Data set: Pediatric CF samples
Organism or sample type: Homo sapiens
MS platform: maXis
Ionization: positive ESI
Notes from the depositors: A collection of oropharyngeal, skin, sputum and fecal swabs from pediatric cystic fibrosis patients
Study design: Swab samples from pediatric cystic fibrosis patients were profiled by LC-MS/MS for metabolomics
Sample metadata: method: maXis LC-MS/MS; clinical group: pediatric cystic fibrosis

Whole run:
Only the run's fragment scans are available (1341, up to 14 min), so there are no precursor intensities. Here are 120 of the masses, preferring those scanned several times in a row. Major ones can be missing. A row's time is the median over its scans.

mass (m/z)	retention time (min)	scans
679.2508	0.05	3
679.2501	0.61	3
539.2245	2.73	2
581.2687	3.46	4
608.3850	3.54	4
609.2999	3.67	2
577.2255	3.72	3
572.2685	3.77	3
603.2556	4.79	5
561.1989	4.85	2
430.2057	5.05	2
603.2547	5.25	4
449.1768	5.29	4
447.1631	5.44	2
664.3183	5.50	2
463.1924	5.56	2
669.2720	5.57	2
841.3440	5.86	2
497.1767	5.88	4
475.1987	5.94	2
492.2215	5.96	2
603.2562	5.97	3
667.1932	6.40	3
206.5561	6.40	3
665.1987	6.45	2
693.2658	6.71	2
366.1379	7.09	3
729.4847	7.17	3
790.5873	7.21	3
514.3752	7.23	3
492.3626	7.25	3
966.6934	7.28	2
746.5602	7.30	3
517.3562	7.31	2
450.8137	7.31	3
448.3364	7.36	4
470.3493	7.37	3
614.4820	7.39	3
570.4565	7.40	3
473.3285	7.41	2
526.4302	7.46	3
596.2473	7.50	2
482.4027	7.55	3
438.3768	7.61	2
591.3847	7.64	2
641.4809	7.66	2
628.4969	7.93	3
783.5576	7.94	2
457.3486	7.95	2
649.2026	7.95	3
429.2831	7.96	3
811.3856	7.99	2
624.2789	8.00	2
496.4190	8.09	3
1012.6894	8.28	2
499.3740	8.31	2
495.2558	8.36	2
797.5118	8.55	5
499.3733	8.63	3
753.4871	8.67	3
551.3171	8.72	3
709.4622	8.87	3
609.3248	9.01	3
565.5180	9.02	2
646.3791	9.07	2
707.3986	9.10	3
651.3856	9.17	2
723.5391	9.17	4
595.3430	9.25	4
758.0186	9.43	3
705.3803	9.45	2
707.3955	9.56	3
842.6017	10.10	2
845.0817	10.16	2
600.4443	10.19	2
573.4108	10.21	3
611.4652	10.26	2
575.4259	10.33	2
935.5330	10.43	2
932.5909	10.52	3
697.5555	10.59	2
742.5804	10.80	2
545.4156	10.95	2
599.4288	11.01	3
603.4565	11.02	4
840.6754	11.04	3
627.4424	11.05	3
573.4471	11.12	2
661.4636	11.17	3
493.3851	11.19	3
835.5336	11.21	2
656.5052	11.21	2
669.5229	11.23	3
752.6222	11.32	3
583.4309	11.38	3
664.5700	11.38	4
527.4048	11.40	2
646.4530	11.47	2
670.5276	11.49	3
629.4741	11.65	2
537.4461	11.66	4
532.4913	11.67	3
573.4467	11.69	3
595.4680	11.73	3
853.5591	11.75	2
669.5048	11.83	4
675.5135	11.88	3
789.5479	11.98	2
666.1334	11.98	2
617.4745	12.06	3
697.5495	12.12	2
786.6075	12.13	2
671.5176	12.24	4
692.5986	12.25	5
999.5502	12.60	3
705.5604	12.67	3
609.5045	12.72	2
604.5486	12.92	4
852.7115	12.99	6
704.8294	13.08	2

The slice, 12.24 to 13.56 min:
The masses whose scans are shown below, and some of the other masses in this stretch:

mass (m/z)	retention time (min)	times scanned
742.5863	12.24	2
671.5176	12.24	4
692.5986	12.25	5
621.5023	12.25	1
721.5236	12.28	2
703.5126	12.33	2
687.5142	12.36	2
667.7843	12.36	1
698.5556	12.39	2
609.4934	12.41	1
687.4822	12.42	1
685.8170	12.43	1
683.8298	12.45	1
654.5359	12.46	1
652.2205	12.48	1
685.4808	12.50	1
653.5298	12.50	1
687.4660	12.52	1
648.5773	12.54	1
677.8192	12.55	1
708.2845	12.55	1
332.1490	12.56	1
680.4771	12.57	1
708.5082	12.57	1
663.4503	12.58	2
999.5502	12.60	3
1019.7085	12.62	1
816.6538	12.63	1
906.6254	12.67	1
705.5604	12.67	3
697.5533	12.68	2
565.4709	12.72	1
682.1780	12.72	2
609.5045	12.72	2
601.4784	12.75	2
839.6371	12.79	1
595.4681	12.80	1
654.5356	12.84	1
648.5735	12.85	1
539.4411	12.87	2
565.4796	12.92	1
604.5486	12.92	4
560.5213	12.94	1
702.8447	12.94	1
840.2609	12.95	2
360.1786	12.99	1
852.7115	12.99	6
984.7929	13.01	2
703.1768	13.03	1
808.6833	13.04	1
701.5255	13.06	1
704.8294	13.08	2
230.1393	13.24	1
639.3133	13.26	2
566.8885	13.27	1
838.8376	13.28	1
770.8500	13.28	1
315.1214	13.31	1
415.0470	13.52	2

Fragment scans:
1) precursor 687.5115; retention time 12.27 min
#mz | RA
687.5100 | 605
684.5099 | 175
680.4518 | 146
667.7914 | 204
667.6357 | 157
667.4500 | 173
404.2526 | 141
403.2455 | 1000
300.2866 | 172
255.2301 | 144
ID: No confident formula. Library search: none.

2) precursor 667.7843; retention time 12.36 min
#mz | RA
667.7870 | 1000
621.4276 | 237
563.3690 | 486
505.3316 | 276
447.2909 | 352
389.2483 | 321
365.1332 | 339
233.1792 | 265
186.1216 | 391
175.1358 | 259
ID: No confident formula. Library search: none.

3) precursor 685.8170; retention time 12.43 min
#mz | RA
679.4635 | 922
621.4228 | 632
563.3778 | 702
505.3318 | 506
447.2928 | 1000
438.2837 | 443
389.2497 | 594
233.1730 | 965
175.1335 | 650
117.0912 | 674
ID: Fragments with one fitting formula: 117.0912 C6H13O2+. No confident formula. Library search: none.

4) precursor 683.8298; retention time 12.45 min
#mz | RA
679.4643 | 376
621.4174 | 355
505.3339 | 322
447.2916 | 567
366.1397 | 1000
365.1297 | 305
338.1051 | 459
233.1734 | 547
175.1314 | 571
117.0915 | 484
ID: Fragments with one fitting formula: 117.0915 C6H13O2+. No confident formula. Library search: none.

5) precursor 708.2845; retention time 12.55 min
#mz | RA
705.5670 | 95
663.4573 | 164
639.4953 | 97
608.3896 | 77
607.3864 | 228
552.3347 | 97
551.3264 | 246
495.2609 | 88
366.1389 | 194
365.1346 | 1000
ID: Ion formula probably C40H44NaO10+. The selected precursor is its M+1 isotope peak.

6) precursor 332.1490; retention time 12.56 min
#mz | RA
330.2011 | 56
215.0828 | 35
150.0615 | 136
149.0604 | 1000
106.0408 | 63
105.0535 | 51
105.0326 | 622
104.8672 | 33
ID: The ion is C18H22NO5+. This scan alone may not settle the call.

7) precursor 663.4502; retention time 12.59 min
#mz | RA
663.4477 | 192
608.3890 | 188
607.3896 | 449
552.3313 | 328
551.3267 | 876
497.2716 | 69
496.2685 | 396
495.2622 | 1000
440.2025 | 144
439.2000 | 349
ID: The ion is C42H64O4P+. Class: Organic phosphoric acids and derivatives.
Annotated peaks:
439.2000 = C26H32O4P+
495.2622 = C30H40O4P+ (C12H24 lost)
551.3267 = C34H48O4P+ (C8H16 lost)
607.3896 = C38H56O4P+ (C4H8 lost)
663.4477 = precursor

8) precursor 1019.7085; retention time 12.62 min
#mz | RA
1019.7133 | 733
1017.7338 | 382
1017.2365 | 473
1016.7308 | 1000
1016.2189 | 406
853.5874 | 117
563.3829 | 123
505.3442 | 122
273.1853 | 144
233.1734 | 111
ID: No confident formula. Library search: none.

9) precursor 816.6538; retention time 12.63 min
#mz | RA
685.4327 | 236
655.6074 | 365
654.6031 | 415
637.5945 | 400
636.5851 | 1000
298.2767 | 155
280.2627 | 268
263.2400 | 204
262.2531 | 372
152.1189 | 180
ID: Probably HexCer 40:1;O4, C46H89NO10, as [M+H]+.
Annotated peaks:
262.2531 = C18H32N+
280.2627 = C18H34NO+
636.5851 = C44H76O2+•
654.6031 = C40H80NO5+ (C6H10O5 lost)

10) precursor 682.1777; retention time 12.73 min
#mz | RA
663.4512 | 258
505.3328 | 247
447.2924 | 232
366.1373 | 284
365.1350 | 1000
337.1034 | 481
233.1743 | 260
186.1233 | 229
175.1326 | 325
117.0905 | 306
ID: No confident formula. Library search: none.

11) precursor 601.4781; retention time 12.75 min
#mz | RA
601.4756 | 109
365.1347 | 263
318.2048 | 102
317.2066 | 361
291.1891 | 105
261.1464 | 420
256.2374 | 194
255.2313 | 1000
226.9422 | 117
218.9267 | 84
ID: Ion formula probably C38H65O5+. This scan alone may not settle the call.
Annotated peaks:
255.2313 = C16H31O2+
261.1464 = C16H21O3+
601.4756 = precursor

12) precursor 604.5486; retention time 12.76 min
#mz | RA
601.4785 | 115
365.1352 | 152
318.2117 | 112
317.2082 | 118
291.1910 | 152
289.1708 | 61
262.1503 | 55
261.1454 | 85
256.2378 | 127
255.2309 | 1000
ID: Formula candidates: C35H74NO6+ 0.11. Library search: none.

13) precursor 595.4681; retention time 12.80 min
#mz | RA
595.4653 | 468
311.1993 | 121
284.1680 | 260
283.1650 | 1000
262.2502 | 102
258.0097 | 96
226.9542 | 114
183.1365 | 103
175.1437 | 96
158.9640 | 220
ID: Ion formula probably C39H63O4+. This scan alone may not settle the call. Some main peaks are unassigned, so the spectrum may be mixed.

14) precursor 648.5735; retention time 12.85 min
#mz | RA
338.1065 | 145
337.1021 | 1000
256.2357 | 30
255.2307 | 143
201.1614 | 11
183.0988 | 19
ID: Formula candidates: C41H78NO2S+ 0.56. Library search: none.

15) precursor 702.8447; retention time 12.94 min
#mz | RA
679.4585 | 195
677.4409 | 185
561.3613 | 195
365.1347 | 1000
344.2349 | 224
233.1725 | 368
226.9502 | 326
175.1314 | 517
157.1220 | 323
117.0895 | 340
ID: Fragments with one fitting formula: 157.1220 C9H17O2+. No confident formula. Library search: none.

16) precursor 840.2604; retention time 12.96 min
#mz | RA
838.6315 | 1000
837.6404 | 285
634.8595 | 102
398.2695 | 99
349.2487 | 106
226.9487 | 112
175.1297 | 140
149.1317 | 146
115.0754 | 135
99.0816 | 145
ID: Fragments with one fitting formula: 149.1317 C11H17+, 115.0754 C6H11O2+. No confident formula. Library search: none.

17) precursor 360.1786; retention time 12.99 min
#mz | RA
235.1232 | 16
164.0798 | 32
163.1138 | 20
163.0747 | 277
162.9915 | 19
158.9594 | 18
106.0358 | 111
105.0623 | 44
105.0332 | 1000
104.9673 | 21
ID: Ion formula probably C20H26NO5+. This ion alone may not settle the call.
Annotated peaks:
105.0332 = C7H5O+
163.0747 = C10H11O2+ (C10H15NO3 lost)

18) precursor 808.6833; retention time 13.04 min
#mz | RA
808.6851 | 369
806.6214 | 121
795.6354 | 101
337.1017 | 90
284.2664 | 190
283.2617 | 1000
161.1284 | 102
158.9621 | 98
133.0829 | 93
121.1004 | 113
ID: Fragments with one fitting formula: 121.1004 C9H13+. No confident formula. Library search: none.

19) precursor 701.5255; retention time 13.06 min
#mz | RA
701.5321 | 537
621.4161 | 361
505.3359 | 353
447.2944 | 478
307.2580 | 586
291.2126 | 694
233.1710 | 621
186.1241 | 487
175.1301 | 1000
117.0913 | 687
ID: Fragments with one fitting formula: 117.0913 C6H13O2+. No confident formula. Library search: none.

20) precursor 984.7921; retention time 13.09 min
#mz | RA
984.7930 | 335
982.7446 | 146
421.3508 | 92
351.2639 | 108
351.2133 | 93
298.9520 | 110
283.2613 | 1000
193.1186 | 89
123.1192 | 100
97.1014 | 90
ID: Ion formula probably C64H106NO6+.
Annotated peaks:
97.1014 = C7H13+
283.2613 = C18H35O2+
421.3508 = C23H49O6+
984.7930 = precursor

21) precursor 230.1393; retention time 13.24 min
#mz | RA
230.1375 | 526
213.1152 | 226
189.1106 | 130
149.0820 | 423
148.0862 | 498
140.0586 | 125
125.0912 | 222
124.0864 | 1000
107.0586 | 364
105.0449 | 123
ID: Formula candidates: C12H16N5+ 0.74. If C12H16N5+: peaks explained: 149.0820 C7H9N4+, 148.0862 C8H10N3+, 124.0864 C6H10N3+, 105.0449 C6H5N2+. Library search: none.

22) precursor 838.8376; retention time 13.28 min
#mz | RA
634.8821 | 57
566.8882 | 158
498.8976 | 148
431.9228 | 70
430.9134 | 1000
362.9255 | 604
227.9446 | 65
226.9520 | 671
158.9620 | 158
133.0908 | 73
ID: Reads as salt cluster ion.

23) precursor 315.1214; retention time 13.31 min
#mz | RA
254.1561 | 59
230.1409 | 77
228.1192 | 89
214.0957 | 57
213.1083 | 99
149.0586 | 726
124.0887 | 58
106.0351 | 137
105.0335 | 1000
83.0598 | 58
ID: [M+H]+ of C18H18O5; probably Diethylene glycol dibenzoate, O=C(OCCOCCOC(=O)c1ccccc1)c1ccccc1 or a near isomer. Class: Benzene and substituted derivatives.
Annotated peaks:
105.0335 = C7H5O+
149.0586 = C9H9O2+ (C9H10O3 lost)
Structure candidates for C18H18O5 [M+H]+, most likely first:
Diethylene glycol dibenzoate, O=C(OCCOCCOC(=O)c1ccccc1)c1ccccc1 0.35
none of these 0.65

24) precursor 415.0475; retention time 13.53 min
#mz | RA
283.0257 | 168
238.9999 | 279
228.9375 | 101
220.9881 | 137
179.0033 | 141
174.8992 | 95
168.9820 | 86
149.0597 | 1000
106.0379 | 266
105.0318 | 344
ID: [M+H]+ of C15H15ClN4O6S; best candidate, uncertain: CCOC(=O)c1ccccc1S(=O)(=O)NC(=O)Nc1nc(Cl)cc(OC)n1. This scan alone may not settle the call.
Annotated peaks:
105.0318 = C5H3N3+•
149.0597 = C9H9O2+
Structure candidates for C15H15ClN4O6S [M+H]+, most likely first:
CCOC(=O)c1ccccc1S(=O)(=O)NC(=O)Nc1nc(Cl)cc(OC)n1 0.51
none of these 0.49

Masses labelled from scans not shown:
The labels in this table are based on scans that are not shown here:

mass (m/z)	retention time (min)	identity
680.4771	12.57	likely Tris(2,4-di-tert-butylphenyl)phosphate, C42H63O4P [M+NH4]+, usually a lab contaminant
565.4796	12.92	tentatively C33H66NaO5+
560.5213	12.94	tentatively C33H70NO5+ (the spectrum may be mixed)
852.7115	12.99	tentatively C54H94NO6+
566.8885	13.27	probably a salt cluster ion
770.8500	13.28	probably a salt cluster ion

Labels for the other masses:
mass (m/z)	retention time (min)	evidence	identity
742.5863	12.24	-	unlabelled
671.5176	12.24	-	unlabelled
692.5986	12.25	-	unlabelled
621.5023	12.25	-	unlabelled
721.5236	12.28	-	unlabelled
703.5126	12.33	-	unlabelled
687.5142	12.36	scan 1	unlabelled
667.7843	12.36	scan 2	unlabelled
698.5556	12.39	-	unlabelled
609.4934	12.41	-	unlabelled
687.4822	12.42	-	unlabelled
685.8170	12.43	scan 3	unlabelled
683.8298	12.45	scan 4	unlabelled
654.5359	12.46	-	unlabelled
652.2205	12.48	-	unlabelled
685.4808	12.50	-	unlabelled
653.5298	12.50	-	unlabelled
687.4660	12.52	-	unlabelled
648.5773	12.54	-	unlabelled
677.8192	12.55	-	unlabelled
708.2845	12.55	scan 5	perhaps an isotope peak of C40H44NaO10+
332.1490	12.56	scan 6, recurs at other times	probably C18H22NO5+ (perhaps background, or a peak's tail)
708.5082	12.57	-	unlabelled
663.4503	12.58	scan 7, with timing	probably [M+H]+ of the molecule that gives 680.4771 (likely Tris(2,4-di-tert-butylphenyl)phosphate), usually a lab contaminant
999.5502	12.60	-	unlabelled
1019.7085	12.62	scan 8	unlabelled
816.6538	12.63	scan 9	likely HexCer 40:1;O4, C46H89NO10 [M+H]+
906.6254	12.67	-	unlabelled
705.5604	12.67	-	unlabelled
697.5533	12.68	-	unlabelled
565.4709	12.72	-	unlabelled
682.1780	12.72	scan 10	unlabelled
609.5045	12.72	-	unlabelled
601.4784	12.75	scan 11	tentatively C38H65O5+
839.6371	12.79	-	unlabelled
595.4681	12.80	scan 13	tentatively C39H63O4+ (the spectrum may be mixed)
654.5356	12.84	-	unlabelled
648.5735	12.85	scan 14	unlabelled
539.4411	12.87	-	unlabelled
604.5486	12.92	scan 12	unlabelled
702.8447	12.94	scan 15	unlabelled
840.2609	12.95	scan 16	unlabelled
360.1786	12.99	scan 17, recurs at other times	tentatively C20H26NO5+ (perhaps background, or a peak's tail)
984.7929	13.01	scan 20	tentatively C64H106NO6+
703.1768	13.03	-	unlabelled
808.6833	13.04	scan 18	unlabelled
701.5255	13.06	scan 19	unlabelled
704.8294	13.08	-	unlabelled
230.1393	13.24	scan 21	unlabelled
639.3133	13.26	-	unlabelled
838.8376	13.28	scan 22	probably a salt cluster ion
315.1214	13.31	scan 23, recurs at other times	likely Diethylene glycol dibenzoate or an isomer, C18H18O5 [M+H]+, usually a lab contaminant (perhaps background, or a peak's tail)
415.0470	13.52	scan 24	tentatively CCOC(=O)c1ccccc1S(=O)(=O)NC(=O)Nc1nc(Cl)cc(OC)n1, C15H15ClN4O6S [M+H]+

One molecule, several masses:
- At 12.57 min, 2 masses probably come from one molecule, likely Tris(2,4-di-tert-butylphenyl)phosphate (C42H63O4P), usually a lab contaminant: 680.4771 [M+NH4]+ and 663.4503 [M+H]+.